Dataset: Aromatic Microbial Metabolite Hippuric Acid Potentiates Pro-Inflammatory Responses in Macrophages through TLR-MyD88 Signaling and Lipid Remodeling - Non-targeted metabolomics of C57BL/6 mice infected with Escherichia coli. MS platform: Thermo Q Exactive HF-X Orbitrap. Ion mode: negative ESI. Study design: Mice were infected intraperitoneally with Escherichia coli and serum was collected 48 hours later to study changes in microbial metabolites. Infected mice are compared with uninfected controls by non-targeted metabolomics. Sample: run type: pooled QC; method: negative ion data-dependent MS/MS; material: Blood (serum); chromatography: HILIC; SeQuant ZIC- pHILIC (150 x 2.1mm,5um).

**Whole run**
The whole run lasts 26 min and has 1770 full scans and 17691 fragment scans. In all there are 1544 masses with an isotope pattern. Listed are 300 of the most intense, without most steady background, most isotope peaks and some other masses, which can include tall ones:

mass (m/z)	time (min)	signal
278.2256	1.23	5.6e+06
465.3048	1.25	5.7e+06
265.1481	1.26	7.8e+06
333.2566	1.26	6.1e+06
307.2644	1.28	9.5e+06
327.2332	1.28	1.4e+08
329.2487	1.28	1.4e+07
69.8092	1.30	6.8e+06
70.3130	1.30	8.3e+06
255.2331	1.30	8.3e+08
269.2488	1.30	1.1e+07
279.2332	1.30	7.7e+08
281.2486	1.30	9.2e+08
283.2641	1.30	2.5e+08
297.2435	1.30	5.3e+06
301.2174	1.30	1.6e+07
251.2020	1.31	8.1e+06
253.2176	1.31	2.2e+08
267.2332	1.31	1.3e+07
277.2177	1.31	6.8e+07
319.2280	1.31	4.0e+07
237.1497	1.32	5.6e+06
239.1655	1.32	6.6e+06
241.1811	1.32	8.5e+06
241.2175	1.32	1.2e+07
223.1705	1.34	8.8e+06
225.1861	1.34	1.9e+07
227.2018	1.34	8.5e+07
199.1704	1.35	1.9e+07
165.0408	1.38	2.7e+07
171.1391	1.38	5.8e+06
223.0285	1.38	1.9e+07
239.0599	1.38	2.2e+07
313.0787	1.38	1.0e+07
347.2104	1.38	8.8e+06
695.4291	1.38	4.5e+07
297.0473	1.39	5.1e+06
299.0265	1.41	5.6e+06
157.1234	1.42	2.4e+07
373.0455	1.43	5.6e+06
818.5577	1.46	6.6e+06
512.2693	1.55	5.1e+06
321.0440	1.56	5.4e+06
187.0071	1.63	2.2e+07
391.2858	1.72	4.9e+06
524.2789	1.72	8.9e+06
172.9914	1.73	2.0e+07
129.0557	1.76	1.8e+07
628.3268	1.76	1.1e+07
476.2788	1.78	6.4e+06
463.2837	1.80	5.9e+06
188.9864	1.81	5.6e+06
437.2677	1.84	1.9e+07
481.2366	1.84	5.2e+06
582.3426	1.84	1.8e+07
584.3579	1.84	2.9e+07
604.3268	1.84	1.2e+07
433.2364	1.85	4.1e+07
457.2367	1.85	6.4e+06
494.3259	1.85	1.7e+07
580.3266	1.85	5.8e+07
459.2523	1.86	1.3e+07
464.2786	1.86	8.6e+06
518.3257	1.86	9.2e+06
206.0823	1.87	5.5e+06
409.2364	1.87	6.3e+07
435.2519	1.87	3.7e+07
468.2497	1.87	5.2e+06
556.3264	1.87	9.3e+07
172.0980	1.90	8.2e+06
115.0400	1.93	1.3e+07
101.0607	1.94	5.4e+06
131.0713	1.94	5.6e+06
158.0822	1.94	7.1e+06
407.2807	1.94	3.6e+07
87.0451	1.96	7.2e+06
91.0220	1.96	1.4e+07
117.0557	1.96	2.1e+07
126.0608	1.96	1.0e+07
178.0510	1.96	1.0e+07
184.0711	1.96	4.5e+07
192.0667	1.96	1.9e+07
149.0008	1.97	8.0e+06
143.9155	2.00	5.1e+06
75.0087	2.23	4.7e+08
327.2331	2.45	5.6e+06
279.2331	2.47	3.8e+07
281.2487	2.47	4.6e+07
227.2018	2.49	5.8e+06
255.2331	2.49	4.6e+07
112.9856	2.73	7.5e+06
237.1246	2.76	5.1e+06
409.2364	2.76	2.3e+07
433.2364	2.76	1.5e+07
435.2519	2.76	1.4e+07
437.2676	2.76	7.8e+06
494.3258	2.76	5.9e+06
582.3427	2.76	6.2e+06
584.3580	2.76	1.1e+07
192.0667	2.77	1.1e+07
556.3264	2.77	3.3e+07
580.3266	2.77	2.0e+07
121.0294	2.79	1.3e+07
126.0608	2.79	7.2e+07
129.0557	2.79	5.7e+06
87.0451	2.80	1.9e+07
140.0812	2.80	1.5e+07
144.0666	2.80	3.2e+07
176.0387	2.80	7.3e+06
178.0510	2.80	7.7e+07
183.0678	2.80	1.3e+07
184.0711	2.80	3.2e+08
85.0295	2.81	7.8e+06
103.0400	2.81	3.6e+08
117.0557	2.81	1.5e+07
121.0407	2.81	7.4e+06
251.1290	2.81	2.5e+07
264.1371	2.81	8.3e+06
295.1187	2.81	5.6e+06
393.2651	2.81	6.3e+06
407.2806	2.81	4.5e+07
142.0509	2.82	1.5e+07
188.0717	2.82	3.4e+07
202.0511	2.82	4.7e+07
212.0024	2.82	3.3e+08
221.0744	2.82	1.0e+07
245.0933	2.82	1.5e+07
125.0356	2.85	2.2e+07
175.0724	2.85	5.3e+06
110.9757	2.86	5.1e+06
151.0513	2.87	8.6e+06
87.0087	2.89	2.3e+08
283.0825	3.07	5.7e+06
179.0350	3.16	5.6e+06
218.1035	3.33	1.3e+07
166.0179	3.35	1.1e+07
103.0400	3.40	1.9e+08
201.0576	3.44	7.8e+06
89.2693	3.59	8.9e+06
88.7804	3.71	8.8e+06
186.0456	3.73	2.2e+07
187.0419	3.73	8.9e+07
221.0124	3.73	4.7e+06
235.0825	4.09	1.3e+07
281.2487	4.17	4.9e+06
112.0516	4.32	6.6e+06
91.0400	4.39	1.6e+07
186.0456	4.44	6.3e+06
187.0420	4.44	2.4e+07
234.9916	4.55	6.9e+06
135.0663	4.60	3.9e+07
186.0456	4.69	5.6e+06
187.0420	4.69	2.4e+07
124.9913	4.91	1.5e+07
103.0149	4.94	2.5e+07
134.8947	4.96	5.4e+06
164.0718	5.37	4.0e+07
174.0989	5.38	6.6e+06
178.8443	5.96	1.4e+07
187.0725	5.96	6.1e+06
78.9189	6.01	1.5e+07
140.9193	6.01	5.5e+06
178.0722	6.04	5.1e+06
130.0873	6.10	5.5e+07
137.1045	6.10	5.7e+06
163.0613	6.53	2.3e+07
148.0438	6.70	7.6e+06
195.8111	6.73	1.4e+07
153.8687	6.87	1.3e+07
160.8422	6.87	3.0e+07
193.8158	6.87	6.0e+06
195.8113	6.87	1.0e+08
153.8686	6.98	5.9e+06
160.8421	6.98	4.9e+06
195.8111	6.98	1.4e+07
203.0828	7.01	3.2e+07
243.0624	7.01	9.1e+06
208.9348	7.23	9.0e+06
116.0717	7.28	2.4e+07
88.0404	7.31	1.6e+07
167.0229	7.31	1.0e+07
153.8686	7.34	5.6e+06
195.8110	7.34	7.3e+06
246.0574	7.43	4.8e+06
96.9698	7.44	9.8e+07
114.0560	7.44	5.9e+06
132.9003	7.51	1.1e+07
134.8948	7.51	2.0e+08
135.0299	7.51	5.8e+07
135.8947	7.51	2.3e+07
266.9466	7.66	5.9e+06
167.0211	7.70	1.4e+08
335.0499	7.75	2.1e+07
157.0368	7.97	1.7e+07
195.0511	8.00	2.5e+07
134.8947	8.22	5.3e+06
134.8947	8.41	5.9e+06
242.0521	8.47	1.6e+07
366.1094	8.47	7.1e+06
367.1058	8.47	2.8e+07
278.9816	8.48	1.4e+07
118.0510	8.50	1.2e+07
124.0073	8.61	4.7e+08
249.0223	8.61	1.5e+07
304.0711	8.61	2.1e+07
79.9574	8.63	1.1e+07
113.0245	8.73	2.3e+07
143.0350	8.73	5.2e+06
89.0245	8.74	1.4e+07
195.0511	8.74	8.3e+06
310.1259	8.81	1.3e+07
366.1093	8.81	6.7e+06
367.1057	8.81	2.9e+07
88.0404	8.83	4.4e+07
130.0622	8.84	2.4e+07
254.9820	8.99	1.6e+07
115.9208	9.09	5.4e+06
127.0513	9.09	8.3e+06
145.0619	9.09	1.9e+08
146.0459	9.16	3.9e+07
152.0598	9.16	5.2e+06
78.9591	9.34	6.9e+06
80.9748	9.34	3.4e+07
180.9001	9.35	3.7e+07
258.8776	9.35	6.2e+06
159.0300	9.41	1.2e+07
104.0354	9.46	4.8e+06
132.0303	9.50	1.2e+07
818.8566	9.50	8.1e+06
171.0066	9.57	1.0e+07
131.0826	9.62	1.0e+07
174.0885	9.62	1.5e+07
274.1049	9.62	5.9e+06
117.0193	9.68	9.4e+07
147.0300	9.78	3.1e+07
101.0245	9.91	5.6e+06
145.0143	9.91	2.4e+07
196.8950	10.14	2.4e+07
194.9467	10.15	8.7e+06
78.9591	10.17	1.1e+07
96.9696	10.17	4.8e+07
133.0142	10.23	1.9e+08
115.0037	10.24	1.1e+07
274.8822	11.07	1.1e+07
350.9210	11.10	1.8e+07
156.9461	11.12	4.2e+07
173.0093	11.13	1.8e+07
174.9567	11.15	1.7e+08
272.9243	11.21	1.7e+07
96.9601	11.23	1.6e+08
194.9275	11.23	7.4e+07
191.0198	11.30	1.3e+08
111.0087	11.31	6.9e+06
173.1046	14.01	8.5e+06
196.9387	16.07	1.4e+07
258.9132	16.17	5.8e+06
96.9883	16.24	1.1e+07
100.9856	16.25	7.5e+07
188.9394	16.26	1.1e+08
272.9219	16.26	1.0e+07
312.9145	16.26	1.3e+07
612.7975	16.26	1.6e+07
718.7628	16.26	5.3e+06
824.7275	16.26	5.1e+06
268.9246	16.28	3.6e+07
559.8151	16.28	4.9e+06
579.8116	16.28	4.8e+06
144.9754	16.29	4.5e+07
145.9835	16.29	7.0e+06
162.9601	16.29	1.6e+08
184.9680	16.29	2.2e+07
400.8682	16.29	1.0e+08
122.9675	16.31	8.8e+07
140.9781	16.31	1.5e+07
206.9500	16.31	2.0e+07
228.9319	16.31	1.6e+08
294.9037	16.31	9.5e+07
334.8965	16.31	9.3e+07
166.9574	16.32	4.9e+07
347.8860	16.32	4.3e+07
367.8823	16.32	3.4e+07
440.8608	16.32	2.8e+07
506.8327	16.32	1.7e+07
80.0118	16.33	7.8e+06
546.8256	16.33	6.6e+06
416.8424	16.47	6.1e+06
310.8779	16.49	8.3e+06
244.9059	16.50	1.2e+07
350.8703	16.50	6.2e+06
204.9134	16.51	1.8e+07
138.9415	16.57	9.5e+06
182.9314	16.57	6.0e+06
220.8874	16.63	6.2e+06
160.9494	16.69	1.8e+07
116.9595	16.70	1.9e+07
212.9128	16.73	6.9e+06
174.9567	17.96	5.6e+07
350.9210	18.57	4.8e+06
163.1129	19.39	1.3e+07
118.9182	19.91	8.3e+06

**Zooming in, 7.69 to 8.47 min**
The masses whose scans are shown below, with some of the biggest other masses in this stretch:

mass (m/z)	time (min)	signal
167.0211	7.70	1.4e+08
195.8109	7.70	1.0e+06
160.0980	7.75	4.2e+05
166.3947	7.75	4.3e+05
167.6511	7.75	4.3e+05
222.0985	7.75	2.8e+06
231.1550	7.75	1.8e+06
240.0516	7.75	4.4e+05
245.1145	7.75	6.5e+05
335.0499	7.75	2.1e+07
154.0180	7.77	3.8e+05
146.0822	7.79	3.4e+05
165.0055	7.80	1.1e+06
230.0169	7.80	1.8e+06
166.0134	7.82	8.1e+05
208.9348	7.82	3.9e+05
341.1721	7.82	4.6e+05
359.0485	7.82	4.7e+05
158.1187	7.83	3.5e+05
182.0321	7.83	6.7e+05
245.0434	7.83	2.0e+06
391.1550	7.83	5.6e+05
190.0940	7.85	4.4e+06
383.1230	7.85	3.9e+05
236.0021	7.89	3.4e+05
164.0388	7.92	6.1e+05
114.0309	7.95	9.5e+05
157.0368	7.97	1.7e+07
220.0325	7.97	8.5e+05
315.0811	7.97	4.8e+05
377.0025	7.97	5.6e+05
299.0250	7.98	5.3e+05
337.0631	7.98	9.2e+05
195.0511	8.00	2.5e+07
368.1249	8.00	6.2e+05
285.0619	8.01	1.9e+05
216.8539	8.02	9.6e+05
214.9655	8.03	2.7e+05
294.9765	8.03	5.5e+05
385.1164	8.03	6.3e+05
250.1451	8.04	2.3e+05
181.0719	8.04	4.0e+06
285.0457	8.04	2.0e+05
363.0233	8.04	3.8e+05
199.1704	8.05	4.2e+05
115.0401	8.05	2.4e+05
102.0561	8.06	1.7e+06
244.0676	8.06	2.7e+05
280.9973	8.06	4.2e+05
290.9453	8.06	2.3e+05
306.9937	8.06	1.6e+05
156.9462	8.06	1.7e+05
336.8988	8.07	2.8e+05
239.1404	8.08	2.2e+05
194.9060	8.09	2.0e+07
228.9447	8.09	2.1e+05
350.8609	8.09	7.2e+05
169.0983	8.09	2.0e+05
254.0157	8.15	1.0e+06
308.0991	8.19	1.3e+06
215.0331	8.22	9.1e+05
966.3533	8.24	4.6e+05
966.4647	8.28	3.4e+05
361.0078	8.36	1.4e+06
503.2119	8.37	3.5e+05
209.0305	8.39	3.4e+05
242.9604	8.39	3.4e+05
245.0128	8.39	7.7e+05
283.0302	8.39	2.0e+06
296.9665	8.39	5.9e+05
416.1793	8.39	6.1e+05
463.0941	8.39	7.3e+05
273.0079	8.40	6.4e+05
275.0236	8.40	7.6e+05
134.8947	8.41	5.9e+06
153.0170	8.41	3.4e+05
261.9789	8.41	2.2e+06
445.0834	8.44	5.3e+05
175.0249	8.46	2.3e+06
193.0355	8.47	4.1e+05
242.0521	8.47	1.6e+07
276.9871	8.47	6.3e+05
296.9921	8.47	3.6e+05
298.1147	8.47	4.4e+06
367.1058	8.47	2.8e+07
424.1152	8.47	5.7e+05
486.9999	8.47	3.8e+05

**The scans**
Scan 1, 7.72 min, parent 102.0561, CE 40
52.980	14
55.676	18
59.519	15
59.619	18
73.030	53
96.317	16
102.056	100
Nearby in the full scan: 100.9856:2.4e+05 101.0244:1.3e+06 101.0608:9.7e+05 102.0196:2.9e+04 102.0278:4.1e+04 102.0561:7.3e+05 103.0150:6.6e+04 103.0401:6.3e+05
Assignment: The ion is C4H8NO2-. A better scan would help confirm this.

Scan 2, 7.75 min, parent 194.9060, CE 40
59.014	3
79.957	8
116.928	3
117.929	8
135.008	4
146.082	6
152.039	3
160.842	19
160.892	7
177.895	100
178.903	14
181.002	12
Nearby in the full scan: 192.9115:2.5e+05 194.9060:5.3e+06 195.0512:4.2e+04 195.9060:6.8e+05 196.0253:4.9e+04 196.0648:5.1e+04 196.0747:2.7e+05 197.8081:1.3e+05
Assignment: Reads as inorganic or metal-containing ion. (p = 0.80)

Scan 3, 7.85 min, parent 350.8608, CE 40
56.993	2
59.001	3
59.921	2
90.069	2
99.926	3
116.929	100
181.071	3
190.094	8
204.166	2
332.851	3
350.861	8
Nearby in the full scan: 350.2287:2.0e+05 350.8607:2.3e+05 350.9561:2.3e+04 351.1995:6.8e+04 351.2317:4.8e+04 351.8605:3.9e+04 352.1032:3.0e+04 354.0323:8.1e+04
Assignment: Reads as inorganic or metal-containing ion. (p = 0.80)

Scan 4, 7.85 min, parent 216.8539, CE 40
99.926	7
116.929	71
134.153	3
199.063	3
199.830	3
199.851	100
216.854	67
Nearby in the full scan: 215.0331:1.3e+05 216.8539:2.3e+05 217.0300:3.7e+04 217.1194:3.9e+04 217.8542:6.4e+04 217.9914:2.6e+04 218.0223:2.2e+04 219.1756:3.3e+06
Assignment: Reads as inorganic or metal-containing ion. (p = 0.80)

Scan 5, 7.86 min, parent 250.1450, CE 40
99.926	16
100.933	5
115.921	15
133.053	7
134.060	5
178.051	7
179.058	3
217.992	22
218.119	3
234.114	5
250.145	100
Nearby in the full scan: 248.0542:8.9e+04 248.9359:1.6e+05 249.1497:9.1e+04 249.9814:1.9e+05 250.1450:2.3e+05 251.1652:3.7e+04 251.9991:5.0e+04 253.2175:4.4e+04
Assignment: Neutral losses: CH4O to 218.119. Assigned product ions: 234.114 C13H16NO3-, 178.051 C9H8NO3-, 134.060 C8H8NO-. Tentative composition C14H20NO3-.

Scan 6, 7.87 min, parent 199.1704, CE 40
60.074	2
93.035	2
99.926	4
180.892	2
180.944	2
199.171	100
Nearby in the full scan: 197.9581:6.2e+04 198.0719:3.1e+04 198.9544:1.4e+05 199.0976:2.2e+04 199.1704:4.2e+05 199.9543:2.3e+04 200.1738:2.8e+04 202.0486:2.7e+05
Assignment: Tentative composition C12H23O2-.

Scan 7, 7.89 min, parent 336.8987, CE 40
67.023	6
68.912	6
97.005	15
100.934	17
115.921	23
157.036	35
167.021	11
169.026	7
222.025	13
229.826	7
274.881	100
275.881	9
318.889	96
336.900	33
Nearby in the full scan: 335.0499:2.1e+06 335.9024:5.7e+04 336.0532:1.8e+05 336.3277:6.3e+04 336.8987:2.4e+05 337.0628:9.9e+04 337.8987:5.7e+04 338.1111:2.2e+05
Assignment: Reads as inorganic or metal-containing ion. (p = 0.80)

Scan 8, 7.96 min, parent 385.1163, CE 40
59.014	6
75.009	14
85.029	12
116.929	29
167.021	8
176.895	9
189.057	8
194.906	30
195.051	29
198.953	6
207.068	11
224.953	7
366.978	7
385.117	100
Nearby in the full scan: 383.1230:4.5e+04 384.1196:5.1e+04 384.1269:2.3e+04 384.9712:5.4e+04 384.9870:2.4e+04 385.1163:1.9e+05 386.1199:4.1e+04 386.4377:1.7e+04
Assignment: Reads as metal adduct ion. (p = 0.60)

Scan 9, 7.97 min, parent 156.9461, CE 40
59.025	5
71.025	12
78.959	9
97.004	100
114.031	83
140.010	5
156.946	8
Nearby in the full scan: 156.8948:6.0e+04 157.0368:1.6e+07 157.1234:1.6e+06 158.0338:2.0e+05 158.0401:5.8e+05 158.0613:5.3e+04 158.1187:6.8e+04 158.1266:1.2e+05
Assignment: The ion is CH3O5P2-. Another ion of the same compound would help confirm this. Some main peaks are unassigned, so the spectrum may be mixed. The spectrum may be mixed.

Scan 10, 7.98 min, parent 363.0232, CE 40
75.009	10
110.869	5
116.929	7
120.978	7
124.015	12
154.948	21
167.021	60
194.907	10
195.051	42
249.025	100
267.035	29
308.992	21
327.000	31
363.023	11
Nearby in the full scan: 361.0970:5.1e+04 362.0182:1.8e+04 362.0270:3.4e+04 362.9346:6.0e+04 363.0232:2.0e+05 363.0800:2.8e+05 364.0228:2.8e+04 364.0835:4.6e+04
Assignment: No confident formula. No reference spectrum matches. The spectrum may be mixed.

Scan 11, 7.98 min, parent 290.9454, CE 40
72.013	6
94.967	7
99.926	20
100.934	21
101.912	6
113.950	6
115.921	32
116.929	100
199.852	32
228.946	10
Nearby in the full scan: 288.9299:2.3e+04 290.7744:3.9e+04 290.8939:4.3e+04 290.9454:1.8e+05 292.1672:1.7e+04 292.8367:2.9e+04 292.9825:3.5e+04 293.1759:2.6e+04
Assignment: Reads as inorganic or metal-containing ion. (p = 0.80)

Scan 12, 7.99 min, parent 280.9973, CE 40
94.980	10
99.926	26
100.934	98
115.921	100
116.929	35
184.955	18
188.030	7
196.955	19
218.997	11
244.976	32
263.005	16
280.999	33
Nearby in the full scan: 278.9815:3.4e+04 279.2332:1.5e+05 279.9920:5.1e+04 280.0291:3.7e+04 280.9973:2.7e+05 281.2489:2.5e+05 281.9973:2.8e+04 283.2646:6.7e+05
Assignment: Reads as inorganic or metal-containing ion. (p = 0.80)

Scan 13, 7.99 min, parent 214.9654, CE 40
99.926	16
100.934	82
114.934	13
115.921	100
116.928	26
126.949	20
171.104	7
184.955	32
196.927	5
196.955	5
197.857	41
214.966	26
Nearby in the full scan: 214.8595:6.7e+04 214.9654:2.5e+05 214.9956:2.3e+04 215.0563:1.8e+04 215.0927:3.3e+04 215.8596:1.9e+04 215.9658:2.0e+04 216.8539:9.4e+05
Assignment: Reads as inorganic or metal-containing ion. (p = 0.80)

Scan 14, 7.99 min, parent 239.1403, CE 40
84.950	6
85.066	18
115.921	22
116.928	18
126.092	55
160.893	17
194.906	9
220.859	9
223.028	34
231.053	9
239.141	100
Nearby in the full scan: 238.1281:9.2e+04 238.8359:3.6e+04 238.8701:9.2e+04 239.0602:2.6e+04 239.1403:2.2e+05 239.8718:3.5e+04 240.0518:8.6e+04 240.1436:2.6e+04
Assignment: No confident formula. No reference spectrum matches.

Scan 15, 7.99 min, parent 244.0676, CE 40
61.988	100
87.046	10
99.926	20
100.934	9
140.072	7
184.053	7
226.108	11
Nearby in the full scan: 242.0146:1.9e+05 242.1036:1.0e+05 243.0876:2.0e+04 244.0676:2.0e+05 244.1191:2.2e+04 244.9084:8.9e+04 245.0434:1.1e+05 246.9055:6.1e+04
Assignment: Ranked ion formulas (unconfirmed): C6H14NO9-, score 0.56. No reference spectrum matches.

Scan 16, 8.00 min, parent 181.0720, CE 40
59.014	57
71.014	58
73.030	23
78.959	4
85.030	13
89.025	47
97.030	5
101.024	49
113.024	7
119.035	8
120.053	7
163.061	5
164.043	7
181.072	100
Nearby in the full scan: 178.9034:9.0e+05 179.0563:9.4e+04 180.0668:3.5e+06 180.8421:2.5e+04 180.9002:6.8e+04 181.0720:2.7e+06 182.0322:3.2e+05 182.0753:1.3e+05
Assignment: Assigned product ions: 71.014 C3H3O2-, 59.014 C2H3O2-. Formula C6H14O6, ion [M-H]-. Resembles Mannitol (OCC(O)C(O)C(O)C(O)CO) but not peak for peak; possibly an isomer. A positional isomer or stereoisomer could give the same spectrum. (Organic oxygen compounds > Organooxygen compounds)

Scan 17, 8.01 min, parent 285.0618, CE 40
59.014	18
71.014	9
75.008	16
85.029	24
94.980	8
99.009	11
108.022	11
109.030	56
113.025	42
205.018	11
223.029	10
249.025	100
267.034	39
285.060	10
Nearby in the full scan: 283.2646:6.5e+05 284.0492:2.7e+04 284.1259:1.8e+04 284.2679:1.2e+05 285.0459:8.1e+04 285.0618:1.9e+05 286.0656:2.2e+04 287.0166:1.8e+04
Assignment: Neutral losses: C6H8O6 to 109.030. Fragment formulas: 113.025 C5H5O3-, 109.030 C6H5O2-, 85.029 C4H5O2-. C12H13O8-; most likely C12H14O8 as [M-H]-. No structure assigned. (p = 0.90). Class: Organooxygen compounds.
Chance of each structure for C12H14O8 [M-H]-: Diphenol glucuronide, O=C(O)C1OC(Oc2ccccc2O)C(O)C(O)C1O: 26%; Quinol glucuronide, O=C(O)C1OC(Oc2ccc(O)cc2)C(O)C(O)C1O: 24%; O=C(Oc1ccc(O)cc1)C1OC(O)C(O)C(O)C1O: 24%; O=C(O)C1OC(Oc2cccc(O)c2)C(O)C(O)C1O: 12%; other: 14%

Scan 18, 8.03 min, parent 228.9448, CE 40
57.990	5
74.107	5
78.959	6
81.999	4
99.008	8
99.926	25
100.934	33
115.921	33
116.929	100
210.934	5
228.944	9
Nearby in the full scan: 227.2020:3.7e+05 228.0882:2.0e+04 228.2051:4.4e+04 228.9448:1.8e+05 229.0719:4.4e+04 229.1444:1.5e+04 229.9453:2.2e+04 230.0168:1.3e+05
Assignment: Reads as inorganic or metal-containing ion. (p = 0.80)

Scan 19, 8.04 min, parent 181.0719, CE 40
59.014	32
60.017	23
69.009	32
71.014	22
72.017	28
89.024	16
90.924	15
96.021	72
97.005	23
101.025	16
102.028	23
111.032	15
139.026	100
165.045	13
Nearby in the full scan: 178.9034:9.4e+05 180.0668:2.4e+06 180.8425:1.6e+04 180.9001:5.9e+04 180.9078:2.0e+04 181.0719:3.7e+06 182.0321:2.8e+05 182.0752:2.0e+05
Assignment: Neutral losses: C3H6 to 139.026. Fragment formulas: 101.025 C4H5O3-, 89.024 C3H5O3-, 71.014 C3H3O2-, 59.014 C2H3O2-. C6H13O6-; most likely C6H14O6 as [M-H]-. No structure assigned.

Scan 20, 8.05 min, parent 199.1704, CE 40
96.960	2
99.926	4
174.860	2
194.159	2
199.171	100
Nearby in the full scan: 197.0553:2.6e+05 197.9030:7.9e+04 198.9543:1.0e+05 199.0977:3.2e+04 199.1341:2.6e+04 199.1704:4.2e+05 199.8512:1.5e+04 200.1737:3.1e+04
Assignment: Tentative composition C12H23O2-.

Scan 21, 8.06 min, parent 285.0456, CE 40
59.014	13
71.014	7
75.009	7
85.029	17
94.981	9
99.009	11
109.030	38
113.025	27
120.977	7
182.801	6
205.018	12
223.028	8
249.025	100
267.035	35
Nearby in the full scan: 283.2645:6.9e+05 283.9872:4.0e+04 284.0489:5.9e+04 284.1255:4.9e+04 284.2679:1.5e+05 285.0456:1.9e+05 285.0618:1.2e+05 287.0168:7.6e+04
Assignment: Neutral losses: H2O to 267.035, 2 H2O to 249.025. Ranked ion formulas (unconfirmed): C13H15ClO3P-, score 0.14. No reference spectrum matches.

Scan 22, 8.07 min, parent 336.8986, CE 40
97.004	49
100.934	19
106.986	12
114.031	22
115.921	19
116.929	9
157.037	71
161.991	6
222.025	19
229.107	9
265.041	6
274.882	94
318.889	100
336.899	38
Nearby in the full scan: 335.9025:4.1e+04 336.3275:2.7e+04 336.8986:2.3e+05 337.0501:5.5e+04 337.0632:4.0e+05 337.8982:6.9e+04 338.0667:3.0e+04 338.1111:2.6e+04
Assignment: Reads as inorganic or metal-containing ion. (p = 0.80) The spectrum may be mixed.

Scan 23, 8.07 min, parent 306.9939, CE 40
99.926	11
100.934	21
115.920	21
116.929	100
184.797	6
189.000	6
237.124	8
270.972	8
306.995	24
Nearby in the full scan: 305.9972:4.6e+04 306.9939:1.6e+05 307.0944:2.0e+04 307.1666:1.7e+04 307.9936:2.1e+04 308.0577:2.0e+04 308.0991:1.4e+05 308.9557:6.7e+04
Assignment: Reads as inorganic or metal-containing ion. (p = 0.65)

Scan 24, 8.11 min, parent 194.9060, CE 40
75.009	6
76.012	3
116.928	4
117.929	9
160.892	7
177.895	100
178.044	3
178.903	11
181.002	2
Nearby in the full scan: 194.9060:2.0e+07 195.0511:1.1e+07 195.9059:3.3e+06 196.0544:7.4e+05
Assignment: Reads as inorganic or metal-containing ion. (p = 0.80)

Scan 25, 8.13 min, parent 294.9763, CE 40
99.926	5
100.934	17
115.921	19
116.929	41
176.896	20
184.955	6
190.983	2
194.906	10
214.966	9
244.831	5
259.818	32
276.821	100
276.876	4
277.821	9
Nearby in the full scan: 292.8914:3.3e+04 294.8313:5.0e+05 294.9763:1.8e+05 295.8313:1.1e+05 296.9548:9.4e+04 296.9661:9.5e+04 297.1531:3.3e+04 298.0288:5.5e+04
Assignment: Reads as inorganic or metal-containing ion. (p = 0.80) The spectrum may be mixed.

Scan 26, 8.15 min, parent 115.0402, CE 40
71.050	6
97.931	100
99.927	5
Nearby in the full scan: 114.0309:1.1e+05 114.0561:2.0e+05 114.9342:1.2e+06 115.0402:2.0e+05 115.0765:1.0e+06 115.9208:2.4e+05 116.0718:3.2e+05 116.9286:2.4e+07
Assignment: C5H7O3-; most likely C5H8O3 as [M-H]-. No structure assigned. The spectrum may be mixed.

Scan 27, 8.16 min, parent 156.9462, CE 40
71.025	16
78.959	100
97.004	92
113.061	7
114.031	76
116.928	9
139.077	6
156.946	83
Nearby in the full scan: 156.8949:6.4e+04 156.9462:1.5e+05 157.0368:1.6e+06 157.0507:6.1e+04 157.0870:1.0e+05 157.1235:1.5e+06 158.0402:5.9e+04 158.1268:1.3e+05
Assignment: The ion is CH3O5P2-. Another ion of the same compound would help confirm this. The spectrum may be mixed.

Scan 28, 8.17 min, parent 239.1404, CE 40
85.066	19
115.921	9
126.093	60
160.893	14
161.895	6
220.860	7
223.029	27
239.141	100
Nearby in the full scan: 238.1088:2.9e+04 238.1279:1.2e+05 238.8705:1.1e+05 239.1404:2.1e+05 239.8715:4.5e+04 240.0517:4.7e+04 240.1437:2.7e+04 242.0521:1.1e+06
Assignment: Assigned product ions: 126.093 C7H12NO-, 85.066 C5H9O-. Tentative composition C12H19N2O3-. (p = 0.62)

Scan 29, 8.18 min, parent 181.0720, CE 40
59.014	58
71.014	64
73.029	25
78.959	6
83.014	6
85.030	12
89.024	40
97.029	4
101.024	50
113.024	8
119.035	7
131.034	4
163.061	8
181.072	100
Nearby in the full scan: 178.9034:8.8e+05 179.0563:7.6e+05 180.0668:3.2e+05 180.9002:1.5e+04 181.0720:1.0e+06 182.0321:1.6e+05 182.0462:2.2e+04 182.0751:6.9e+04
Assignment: Fragment formulas: 101.024 C4H5O3-, 89.024 C3H5O3-, 85.030 C4H5O2-, 73.029 C3H5O2-, 71.014 C3H3O2-, 59.014 C2H3O2-. [M-H]- of C6H14O6. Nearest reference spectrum Mannitol, OCC(O)C(O)C(O)C(O)CO; the fit is partial, so an isomer is as likely.

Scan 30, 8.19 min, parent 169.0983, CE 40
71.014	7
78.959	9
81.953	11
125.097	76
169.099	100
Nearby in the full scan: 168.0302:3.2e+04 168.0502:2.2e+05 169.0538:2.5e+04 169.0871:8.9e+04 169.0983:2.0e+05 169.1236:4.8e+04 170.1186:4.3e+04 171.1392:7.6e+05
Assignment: The ion is C8H13N2O2-.

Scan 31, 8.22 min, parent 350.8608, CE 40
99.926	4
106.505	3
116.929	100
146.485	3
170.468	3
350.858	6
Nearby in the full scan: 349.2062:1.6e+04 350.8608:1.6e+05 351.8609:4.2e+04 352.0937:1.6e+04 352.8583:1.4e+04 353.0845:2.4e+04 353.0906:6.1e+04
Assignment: Reads as inorganic or metal-containing ion. A better scan would help confirm this. (p = 0.78)

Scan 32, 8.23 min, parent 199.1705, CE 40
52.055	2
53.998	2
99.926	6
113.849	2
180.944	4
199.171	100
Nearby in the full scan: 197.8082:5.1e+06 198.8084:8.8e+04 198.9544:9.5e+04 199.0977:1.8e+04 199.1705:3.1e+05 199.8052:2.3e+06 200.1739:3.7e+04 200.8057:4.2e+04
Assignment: The ion is C12H23O2-.

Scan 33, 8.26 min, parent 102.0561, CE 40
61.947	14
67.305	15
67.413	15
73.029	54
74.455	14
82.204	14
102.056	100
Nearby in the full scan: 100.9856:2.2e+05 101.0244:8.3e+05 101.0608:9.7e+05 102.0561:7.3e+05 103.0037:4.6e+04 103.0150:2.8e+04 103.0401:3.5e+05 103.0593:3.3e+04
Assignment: The ion is C4H8NO2-. A better scan would help confirm this.

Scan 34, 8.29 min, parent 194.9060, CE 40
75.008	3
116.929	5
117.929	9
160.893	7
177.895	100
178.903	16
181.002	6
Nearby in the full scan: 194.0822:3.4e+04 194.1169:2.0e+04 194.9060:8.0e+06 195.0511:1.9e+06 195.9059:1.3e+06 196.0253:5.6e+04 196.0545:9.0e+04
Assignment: Reads as inorganic or metal-containing ion. (p = 0.80)

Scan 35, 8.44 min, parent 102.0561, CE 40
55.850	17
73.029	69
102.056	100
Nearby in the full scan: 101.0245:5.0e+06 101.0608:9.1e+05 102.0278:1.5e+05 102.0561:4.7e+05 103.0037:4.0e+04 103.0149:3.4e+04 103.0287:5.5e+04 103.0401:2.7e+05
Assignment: Likely 3-aminoisobutanoic acid, CC(CN)C(=O)O (C4H9NO2, [M-H]-). A better scan would help confirm this. (p = 0.80).
Chance of each structure for C4H9NO2 [M-H]-: 3-aminoisobutanoic acid, CC(CN)C(=O)O: 80%; other: 20%

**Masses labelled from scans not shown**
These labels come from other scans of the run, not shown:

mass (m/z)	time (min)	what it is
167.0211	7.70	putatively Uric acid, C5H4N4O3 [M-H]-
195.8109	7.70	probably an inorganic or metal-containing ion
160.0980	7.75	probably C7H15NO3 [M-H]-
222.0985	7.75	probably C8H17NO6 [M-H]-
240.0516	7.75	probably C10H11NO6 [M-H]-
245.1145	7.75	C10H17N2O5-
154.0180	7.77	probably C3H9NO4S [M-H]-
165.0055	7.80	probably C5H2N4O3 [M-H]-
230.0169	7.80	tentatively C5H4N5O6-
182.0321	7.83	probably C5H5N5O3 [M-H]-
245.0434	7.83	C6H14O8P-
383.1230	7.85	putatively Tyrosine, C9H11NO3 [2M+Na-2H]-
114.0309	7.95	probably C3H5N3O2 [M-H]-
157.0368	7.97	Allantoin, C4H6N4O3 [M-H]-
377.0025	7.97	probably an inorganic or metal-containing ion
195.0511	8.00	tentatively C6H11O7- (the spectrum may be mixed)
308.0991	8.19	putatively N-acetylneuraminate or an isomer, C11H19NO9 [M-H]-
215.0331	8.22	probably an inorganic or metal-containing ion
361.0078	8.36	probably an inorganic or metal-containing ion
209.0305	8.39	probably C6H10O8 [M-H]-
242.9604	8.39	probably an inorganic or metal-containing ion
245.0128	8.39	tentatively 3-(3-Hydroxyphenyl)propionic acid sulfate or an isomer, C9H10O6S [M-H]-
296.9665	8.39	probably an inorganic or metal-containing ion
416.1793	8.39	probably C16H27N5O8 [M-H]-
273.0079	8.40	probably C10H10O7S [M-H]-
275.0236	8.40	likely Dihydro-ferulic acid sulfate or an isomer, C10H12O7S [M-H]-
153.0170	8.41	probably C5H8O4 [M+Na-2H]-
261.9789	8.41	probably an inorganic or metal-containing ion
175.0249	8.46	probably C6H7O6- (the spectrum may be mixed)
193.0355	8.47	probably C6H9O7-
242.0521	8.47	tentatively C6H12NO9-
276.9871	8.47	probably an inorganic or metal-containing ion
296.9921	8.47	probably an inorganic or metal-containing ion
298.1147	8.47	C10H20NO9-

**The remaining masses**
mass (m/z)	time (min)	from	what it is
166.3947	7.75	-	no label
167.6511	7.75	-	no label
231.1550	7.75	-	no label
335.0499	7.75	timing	probably [2M-H]- of the molecule that gives 167.0211 (putatively Uric acid)
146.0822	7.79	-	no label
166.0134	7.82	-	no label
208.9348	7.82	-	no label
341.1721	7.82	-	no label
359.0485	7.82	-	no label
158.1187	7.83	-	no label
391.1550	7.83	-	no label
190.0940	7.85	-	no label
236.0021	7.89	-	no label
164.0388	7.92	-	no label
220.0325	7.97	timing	probably [M+NO3]- of the molecule that gives 157.0368 (Allantoin)
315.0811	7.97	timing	probably [2M-H]- of the molecule that gives 157.0368 (Allantoin)
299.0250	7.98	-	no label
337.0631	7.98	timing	probably [2M+Na-2H]- of the molecule that gives 157.0368 (Allantoin)
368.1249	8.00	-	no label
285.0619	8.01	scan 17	probably C12H14O8 [M-H]-
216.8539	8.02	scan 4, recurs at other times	probably an inorganic or metal-containing ion (perhaps background, or a peak's tail)
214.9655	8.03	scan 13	probably an inorganic or metal-containing ion
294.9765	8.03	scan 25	probably an inorganic or metal-containing ion
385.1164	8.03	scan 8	probably a metal adduct ion
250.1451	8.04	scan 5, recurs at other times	tentatively C14H20NO3- (perhaps background, or a peak's tail)
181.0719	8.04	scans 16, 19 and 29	tentatively Mannitol or an isomer, C6H14O6 [M-H]-
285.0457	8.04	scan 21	no label
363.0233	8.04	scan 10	no label
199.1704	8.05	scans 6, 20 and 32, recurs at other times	tentatively C12H23O2- (perhaps background, or a peak's tail)
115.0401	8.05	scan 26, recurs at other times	probably C5H8O3 [M-H]- (the spectrum may be mixed) (perhaps background, or a peak's tail)
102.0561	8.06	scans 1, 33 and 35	likely 3-aminoisobutanoic acid, C4H9NO2 [M-H]-
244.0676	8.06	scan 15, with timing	probably [M+NO3]- of the molecule that gives 181.0719 (tentatively Mannitol or an isomer)
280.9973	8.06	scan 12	probably an inorganic or metal-containing ion
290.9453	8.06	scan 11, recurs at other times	probably an inorganic or metal-containing ion (perhaps background, or a peak's tail)
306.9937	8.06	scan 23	probably an inorganic or metal-containing ion
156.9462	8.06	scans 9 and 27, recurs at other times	probably CH3O5P2- (the spectrum may be mixed) (perhaps background, or a peak's tail)
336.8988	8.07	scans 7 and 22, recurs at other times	probably an inorganic or metal-containing ion (perhaps background, or a peak's tail)
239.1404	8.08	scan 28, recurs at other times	tentatively C12H19N2O3- (perhaps background, or a peak's tail)
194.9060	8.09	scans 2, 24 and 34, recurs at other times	probably an inorganic or metal-containing ion (perhaps background, or a peak's tail)
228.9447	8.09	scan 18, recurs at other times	probably an inorganic or metal-containing ion (perhaps background, or a peak's tail)
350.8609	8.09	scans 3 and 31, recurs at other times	probably an inorganic or metal-containing ion (perhaps background, or a peak's tail)
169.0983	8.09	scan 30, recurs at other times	probably C8H13N2O2- (perhaps background, or a peak's tail)
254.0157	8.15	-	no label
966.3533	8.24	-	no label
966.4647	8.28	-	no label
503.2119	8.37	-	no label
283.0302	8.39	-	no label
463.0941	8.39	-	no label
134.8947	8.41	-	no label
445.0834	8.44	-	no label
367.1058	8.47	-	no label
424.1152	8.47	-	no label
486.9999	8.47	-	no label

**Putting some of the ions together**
- At 7.70 min, 2 masses probably come from one molecule, putatively Uric acid (C5H4N4O3): 167.0211 [M-H]- and 335.0499 [2M-H]-.
- At 7.97 min, 4 masses probably come from one molecule, Allantoin (C4H6N4O3): 157.0368 [M-H]-, 220.0325 [M+NO3]-, 315.0811 [2M-H]- and 337.0631 [2M+Na-2H]-.
- At 8.04 min, 2 masses probably come from one molecule, tentatively Mannitol or an isomer (C6H14O6): 181.0719 [M-H]- and 244.0676 [M+NO3]-.